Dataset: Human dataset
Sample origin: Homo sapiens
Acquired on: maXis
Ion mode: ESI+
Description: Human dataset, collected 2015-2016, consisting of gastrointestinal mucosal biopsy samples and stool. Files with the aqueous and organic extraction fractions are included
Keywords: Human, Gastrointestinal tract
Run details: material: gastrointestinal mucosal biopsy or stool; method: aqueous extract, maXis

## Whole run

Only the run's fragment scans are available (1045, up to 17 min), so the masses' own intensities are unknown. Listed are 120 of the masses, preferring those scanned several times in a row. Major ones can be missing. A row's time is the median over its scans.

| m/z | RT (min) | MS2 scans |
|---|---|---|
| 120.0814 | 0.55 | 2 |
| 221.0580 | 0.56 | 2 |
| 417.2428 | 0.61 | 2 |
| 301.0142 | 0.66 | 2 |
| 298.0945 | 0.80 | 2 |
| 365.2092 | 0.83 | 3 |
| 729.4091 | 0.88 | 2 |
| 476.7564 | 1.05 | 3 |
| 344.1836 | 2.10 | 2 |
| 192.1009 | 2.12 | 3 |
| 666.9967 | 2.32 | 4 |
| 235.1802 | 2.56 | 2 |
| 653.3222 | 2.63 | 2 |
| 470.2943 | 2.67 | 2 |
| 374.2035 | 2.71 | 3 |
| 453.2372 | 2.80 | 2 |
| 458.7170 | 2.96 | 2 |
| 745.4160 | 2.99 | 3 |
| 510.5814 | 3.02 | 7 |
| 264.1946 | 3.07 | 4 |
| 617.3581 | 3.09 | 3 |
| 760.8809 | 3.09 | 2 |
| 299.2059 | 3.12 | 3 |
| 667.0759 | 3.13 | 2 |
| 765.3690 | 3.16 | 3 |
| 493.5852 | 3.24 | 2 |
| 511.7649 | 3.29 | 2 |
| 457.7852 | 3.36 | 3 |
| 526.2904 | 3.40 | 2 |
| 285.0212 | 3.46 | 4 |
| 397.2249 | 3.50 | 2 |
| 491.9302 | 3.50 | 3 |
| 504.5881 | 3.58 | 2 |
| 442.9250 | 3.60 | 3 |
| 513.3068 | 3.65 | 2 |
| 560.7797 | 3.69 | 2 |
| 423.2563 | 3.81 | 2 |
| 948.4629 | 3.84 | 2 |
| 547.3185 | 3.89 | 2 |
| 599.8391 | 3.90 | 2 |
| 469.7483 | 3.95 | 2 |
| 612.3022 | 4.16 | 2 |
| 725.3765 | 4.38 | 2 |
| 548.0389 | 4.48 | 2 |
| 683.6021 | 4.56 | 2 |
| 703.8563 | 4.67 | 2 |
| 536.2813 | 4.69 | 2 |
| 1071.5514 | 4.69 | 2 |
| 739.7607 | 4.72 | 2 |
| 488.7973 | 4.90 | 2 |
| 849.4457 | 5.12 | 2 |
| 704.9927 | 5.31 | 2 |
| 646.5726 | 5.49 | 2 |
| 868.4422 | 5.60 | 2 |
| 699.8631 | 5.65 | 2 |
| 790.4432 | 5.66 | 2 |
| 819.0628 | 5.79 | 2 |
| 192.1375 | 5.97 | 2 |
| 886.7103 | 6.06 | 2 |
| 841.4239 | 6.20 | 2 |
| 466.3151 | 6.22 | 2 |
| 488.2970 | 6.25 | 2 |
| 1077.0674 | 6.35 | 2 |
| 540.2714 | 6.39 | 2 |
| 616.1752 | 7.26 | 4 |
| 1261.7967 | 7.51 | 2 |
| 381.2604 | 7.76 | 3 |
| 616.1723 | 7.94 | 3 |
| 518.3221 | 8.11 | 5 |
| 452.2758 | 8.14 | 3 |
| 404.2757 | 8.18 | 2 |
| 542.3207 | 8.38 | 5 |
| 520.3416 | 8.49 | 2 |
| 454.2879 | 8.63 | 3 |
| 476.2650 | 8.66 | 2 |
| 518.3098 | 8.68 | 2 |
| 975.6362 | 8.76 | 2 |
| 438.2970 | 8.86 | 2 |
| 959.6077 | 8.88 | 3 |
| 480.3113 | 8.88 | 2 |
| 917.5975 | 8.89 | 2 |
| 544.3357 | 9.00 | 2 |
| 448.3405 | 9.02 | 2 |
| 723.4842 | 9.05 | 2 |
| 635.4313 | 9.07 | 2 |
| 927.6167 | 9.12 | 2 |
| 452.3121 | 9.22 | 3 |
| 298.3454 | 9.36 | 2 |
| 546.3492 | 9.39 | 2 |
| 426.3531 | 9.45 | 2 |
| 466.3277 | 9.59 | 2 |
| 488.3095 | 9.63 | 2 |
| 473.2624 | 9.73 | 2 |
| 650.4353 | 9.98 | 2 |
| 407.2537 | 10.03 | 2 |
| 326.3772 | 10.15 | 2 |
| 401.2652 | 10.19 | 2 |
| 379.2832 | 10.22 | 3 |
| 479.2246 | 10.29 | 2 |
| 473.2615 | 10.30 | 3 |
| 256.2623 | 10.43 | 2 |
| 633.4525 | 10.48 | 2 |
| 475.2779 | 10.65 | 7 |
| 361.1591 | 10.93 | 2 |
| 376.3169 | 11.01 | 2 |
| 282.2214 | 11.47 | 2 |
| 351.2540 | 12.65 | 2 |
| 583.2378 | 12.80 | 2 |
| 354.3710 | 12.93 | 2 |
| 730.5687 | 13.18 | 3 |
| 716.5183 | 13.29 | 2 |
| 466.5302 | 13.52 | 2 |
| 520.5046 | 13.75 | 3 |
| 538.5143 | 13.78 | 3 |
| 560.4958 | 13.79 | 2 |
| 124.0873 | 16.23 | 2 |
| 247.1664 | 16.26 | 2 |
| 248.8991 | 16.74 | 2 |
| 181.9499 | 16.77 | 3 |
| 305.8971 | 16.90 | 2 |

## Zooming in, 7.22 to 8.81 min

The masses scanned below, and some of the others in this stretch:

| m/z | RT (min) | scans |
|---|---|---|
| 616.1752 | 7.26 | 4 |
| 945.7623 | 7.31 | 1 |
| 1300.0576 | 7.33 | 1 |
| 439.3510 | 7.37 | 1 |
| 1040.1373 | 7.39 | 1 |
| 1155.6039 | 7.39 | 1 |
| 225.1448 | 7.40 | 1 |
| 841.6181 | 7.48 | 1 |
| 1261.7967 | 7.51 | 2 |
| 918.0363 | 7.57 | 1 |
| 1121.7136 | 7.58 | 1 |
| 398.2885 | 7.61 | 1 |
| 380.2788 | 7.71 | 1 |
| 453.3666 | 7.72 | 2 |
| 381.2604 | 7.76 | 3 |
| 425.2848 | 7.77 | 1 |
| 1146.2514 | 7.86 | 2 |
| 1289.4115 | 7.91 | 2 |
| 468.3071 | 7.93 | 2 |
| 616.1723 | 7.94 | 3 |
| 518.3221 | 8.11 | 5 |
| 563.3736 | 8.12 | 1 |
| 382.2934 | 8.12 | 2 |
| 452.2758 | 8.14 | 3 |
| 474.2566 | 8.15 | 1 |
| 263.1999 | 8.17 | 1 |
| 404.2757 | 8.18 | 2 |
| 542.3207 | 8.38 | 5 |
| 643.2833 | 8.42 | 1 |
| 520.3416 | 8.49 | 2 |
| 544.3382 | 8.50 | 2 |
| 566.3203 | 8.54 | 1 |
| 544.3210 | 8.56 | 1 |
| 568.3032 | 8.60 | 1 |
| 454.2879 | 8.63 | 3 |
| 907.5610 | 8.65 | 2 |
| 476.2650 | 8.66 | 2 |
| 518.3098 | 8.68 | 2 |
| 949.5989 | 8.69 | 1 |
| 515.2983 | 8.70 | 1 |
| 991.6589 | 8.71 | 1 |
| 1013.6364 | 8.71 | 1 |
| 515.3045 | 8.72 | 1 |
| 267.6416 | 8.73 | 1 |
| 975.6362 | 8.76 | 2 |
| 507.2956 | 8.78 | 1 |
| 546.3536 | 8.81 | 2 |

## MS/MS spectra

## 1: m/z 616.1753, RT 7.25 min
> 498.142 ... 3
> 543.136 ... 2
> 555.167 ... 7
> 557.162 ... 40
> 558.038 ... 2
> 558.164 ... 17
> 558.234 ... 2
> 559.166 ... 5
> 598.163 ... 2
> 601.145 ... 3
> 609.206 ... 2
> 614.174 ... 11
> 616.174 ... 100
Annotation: Formula candidates: C28H30N3O13+ 0.21.

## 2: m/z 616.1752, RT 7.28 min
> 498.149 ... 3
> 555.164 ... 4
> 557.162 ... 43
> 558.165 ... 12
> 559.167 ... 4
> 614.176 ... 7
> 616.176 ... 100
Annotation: Formula candidates: C28H30N3O13+ 0.29.

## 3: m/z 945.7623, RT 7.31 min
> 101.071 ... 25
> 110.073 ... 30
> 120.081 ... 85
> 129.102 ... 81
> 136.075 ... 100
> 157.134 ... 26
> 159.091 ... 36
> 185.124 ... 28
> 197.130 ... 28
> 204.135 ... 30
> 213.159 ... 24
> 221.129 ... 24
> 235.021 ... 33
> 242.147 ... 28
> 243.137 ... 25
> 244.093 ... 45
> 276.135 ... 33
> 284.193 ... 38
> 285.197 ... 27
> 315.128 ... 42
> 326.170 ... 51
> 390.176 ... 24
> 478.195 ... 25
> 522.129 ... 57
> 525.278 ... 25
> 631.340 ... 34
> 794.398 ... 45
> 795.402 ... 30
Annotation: Small ions: 101.071 C4H9N2O+.

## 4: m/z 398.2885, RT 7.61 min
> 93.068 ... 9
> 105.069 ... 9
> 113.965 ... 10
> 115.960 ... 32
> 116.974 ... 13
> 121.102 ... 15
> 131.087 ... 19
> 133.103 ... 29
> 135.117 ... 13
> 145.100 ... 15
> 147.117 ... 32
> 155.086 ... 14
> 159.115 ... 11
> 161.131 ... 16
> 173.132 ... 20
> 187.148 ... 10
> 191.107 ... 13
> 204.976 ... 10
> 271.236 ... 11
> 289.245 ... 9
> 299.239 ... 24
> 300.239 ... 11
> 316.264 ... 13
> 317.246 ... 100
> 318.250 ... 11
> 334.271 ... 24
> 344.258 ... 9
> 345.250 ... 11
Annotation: Ion C22H40NO5+, likely [M+NH4]+ of C22H36O5; structure open.
Peak assignments:
  m/z 344.258 C22H34NO2+
  m/z 317.246 C21H33O2+
  m/z 316.264 C21H34NO+
  m/z 299.239 C21H31O+
  m/z 191.107 C12H15O2+
  m/z 187.148 C14H19+
  m/z 173.132 C13H17+
  m/z 161.131 C12H17+
  m/z 159.115 C12H15+
  m/z 155.086 C12H11+
  m/z 147.117 C11H15+
  m/z 145.100 C11H13+
  m/z 135.117 C10H15+
  m/z 133.103 C10H13+
  m/z 131.087 C10H11+
  m/z 121.102 C9H13+
  m/z 105.069 C8H9+
  m/z 93.068 C7H9+

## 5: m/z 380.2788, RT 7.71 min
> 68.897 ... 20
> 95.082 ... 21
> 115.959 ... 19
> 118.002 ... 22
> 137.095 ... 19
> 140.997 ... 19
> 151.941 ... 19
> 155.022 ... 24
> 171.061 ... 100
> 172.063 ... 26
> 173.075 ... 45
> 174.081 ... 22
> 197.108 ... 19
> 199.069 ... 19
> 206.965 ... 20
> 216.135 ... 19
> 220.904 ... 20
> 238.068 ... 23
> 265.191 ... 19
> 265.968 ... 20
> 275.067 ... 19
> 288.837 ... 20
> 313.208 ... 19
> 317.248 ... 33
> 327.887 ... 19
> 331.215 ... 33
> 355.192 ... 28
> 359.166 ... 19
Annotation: Tentative composition C22H38NO4+. This ion alone may not settle the call. Much of the strong signal is not assigned to this ion.

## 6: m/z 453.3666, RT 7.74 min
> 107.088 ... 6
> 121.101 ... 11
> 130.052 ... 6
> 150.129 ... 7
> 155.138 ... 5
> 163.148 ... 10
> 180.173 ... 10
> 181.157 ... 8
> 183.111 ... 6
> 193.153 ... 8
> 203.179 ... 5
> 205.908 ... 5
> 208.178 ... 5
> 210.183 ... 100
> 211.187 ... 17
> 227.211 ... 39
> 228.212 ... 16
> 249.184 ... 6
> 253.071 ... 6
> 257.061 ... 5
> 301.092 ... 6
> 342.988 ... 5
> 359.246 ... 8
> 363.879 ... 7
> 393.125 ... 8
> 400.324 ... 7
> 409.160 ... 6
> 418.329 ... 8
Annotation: Tentative composition C26H49N2O4+. This scan alone may not settle the call.
Peak assignments:
  m/z 418.329 C26H44NO3+
  m/z 400.324 C26H42NO2+
  m/z 249.184 C16H25O2+
  m/z 227.211 C13H27N2O+
  m/z 210.183 C13H24NO+
  m/z 203.179 C15H23+
  m/z 193.153 C8H21N2O3+
  m/z 183.111 C9H15N2O2+
  m/z 181.157 C12H21O+
  m/z 180.173 C12H22N+
  m/z 163.148 C12H19+
  m/z 150.129 C10H16N+
  m/z 121.101 C9H13+

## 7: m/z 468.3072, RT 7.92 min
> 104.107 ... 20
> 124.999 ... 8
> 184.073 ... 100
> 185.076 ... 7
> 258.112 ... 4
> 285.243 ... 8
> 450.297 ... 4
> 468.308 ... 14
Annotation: lysophosphatidylcholine; LPC 14:0; C22H46NO7P; [M+H]+.
Peak assignments:
  m/z 468.308 C22H47NO7P+ precursor
  m/z 450.297 C22H45NO6P+
  m/z 285.243 C17H33O3+
  m/z 258.112 C8H21NO6P+
  m/z 184.073 C5H15NO4P+
  m/z 124.999 C2H6O4P+
  m/z 104.107 C5H14NO+

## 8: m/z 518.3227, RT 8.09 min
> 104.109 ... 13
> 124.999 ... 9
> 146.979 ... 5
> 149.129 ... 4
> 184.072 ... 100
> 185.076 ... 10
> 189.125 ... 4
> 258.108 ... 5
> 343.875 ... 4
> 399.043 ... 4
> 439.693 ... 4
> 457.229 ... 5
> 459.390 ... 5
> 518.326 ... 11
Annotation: Tentatively the lipid LPC 18:3 (C26H48NO7P, [M+H]+).
Peak assignments:
  m/z 518.326 C26H49NO7P+ precursor
  m/z 258.108 C8H21NO6P+
  m/z 189.125 C13H17O+
  m/z 184.072 C5H15NO4P+
  m/z 124.999 C2H6O4P+

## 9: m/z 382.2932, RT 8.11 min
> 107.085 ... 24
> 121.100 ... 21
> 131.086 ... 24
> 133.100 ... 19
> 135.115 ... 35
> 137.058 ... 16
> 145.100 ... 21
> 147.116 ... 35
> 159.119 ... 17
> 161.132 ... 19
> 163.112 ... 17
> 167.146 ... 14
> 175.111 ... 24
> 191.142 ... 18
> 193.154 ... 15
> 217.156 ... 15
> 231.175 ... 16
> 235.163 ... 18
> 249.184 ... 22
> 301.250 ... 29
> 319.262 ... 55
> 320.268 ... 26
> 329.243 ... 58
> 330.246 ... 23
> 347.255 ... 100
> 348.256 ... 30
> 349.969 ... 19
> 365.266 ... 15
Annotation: Composition C22H40NO4+; not identified further.
Peak assignments:
  m/z 365.266 C22H37O4+
  m/z 347.255 C22H35O3+
  m/z 329.243 C22H33O2+
  m/z 319.262 C21H35O2+
  m/z 301.250 C21H33O+
  m/z 249.184 C16H25O2+
  m/z 191.142 C13H19O+
  m/z 175.111 C12H15O+
  m/z 163.112 C11H15O+
  m/z 161.132 C12H17+
  m/z 147.116 C11H15+
  m/z 145.100 C11H13+
  m/z 137.058 C8H9O2+
  m/z 135.115 C10H15+
  m/z 133.100 C10H13+
  m/z 131.086 C10H11+
  m/z 121.100 C9H13+
  m/z 107.085 C8H11+

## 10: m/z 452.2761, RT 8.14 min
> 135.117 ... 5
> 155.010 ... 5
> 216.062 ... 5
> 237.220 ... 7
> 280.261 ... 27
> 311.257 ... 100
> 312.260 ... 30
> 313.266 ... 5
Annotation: Lipid: LPE 16:1 (C21H42NO7P, [M+H]+). The chain is known only by its carbons and double bonds.
Peak assignments:
  m/z 311.257 C19H35O3+
  m/z 280.261 C18H34NO+
  m/z 237.220 C16H29O+
  m/z 216.062 C5H15NO6P+
  m/z 155.010 C3H8O5P+
  m/z 135.117 C10H15+

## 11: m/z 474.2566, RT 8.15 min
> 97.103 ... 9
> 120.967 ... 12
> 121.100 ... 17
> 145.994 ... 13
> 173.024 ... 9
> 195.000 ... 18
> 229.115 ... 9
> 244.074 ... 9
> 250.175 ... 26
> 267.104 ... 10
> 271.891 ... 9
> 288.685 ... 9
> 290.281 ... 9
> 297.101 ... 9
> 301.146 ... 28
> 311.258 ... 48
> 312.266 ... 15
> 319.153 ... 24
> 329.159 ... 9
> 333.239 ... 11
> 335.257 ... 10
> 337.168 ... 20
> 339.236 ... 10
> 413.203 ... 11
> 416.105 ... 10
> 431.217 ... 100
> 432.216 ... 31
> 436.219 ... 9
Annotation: Appears at about the same time as scan 10, and the two masses fit one molecule, C21H42NO7P, as [M+H]+ there and [M+Na]+ here. Likely the lipid LPE 16:1 (C21H42NO7P, [M+Na]+).
Peak assignments:
  m/z 432.216 C18H36NNaO7P+
  m/z 431.217 C19H37NaO7P+
  m/z 413.203 C19H35NaO6P+
  m/z 333.239 C19H34NaO3+
  m/z 250.175 C13H25NNaO2+
  m/z 121.100 C9H13+
  m/z 120.967 C2H2O4P+
  m/z 97.103 C7H13+

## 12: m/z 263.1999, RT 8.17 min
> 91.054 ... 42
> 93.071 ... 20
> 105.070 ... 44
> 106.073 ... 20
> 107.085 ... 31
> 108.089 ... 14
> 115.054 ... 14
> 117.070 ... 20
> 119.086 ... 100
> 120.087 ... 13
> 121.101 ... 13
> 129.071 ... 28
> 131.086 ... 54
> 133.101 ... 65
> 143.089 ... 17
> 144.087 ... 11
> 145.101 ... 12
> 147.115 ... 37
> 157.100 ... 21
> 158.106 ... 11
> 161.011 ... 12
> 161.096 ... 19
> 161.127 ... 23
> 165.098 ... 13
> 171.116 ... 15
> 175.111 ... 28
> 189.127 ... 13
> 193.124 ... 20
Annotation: Likely the lipid FA 17:3;O (C17H28O3, [M+H-H2O]+).
Peak assignments:
  m/z 189.127 C13H17O+
  m/z 175.111 C12H15O+
  m/z 161.096 C11H13O+
  m/z 147.115 C11H15+
  m/z 145.101 C11H13+
  m/z 133.101 C10H13+
  m/z 131.086 C10H11+
  m/z 129.071 C10H9+
  m/z 121.101 C9H13+
  m/z 119.086 C9H11+
  m/z 117.070 C9H9+
  m/z 115.054 C9H7+
  m/z 107.085 C8H11+
  m/z 105.070 C8H9+
  m/z 93.071 C7H9+
  m/z 91.054 C7H7+

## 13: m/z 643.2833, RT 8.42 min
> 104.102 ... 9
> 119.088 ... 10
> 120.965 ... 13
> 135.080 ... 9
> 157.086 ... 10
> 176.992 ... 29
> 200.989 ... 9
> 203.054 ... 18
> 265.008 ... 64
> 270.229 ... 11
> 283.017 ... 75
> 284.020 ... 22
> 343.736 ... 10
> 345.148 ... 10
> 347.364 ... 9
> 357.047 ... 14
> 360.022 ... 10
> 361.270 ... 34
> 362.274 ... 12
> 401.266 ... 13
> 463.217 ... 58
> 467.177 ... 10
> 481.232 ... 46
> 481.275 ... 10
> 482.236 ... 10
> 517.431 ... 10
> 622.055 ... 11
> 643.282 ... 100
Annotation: Tentatively the lipid LPI 20:4 (C29H49O12P, [M+Na]+).
Peak assignments:
  m/z 643.282 C29H49NaO12P+ precursor
  m/z 481.232 C23H39NaO7P+
  m/z 467.177 C21H33NaO8P+
  m/z 176.992 C3H7NaO5P+
  m/z 157.086 C8H13O3+
  m/z 135.080 C9H11O+

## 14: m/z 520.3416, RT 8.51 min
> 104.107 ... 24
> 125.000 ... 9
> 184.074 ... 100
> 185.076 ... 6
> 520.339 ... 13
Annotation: Composition C26H51NO7P+; not identified further. Class: Glycerophospholipids.
Peak assignments:
  m/z 520.339 C26H51NO7P+ precursor
  m/z 125.000 C2H6O4P+
  m/z 104.107 C5H14NO+

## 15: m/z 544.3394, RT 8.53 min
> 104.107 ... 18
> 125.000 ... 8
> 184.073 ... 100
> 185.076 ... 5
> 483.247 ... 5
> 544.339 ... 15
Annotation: Level 3: LPC 20:4 | C28H50NO7P | [M+H]+.
Peak assignments:
  m/z 544.339 C28H51NO7P+ precursor
  m/z 125.000 C2H6O4P+
  m/z 104.107 C5H14NO+

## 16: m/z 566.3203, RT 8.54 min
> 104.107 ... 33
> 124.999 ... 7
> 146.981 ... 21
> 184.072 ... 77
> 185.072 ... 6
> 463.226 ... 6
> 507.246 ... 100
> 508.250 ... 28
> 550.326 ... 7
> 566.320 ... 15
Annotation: Comes out with scan 15, and the two masses fit one molecule, C28H50NO7P, as [M+H]+ there and [M+Na]+ here. Tentatively the lipid LPC 20:4 (C28H50NO7P, [M+Na]+).
Peak assignments:
  m/z 566.320 C28H50NNaO7P+ precursor
  m/z 507.246 C25H41NaO7P+
  m/z 463.226 C23H37NaO6P+
  m/z 146.981 C2H5NaO4P+
  m/z 104.107 C5H14NO+

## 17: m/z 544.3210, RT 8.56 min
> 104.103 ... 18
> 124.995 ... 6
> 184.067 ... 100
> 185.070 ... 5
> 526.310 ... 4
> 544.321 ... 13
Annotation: Tentative composition C26H50NNaO7P+. What was isolated is the M+2 isotope of that ion.

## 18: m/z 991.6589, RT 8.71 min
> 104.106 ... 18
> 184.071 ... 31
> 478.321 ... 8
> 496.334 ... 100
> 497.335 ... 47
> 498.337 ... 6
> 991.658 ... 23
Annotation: Composition C48H101N2O14P2+; not identified further. Class: Glycerophospholipids.
Peak assignments:
  m/z 991.658 C48H101N2O14P2+ precursor
  m/z 184.071 C5H15NO4P+
  m/z 104.106 C5H14NO+

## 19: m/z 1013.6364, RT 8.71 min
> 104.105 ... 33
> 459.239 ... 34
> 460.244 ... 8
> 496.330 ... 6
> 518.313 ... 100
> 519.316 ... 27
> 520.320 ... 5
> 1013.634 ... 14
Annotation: Composition C48H100N2NaO14P2+; not identified further.
Peak assignments:
  m/z 104.105 C5H14NO+

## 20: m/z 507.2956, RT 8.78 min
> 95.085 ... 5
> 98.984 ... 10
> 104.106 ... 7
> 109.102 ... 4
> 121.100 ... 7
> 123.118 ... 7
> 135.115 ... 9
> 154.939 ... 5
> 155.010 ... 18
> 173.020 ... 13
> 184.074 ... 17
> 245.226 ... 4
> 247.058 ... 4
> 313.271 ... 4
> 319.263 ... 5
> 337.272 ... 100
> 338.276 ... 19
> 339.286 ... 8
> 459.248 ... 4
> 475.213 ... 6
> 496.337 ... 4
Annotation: Small ions: 123.118 C9H15+, 104.106 C5H14NO+.

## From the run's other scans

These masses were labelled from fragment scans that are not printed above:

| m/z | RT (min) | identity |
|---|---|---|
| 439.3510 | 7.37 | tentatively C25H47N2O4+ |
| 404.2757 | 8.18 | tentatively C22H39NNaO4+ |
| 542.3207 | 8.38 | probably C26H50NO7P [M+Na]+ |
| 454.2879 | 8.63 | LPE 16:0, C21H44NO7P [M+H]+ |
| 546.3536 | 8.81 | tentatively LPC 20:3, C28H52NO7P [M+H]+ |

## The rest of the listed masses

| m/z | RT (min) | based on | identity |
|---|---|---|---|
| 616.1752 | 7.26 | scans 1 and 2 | unlabelled |
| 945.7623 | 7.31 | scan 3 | unlabelled |
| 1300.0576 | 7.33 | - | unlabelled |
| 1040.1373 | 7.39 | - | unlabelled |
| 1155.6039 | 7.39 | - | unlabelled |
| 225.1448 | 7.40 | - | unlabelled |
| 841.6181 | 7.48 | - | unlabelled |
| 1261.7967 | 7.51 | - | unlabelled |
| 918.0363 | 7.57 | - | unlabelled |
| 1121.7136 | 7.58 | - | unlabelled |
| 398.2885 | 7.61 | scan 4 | probably C22H36O5 [M+NH4]+ |
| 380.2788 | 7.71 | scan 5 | tentatively C22H38NO4+ (the spectrum may be mixed) |
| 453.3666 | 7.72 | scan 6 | tentatively C26H49N2O4+ |
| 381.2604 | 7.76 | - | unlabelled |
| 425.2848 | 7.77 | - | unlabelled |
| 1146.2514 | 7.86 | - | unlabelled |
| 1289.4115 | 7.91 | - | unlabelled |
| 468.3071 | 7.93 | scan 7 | LPC 14:0, C22H46NO7P [M+H]+ |
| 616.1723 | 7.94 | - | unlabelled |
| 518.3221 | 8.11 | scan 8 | tentatively LPC 18:3, C26H48NO7P [M+H]+ |
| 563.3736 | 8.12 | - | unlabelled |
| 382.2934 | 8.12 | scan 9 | C22H40NO4+ |
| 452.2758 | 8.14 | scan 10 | LPE 16:1, C21H42NO7P [M+H]+ |
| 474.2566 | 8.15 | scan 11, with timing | probably [M+Na]+ of the molecule that gives 452.2758 (LPE 16:1) |
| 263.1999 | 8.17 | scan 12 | likely FA 17:3;O, C17H28O3 [M+H-H2O]+ |
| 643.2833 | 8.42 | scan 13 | tentatively LPI 20:4, C29H49O12P [M+Na]+ |
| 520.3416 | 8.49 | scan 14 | C26H51NO7P+ |
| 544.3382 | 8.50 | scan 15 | LPC 20:4, C28H50NO7P [M+H]+ |
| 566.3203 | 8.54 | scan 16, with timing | probably [M+Na]+ of the molecule that gives 544.3382 (LPC 20:4) |
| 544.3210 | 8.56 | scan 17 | perhaps an isotope peak of C26H50NNaO7P+ |
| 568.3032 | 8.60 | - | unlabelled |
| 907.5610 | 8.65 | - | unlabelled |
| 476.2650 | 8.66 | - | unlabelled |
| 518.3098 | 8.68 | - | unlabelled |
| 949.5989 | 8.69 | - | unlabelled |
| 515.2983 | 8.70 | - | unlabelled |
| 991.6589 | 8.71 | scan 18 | C48H101N2O14P2+ |
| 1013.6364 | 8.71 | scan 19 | C48H100N2NaO14P2+ |
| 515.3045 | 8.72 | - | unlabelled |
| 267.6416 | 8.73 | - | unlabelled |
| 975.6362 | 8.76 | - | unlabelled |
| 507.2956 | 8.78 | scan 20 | unlabelled |

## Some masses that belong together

- At 8.14 min, 2 masses probably come from one molecule, LPE 16:1 (C21H42NO7P): 452.2758 [M+H]+ and 474.2566 [M+Na]+.
- At 8.50 min, 2 masses probably come from one molecule, LPC 20:4 (C28H50NO7P): 544.3382 [M+H]+ and 566.3203 [M+Na]+.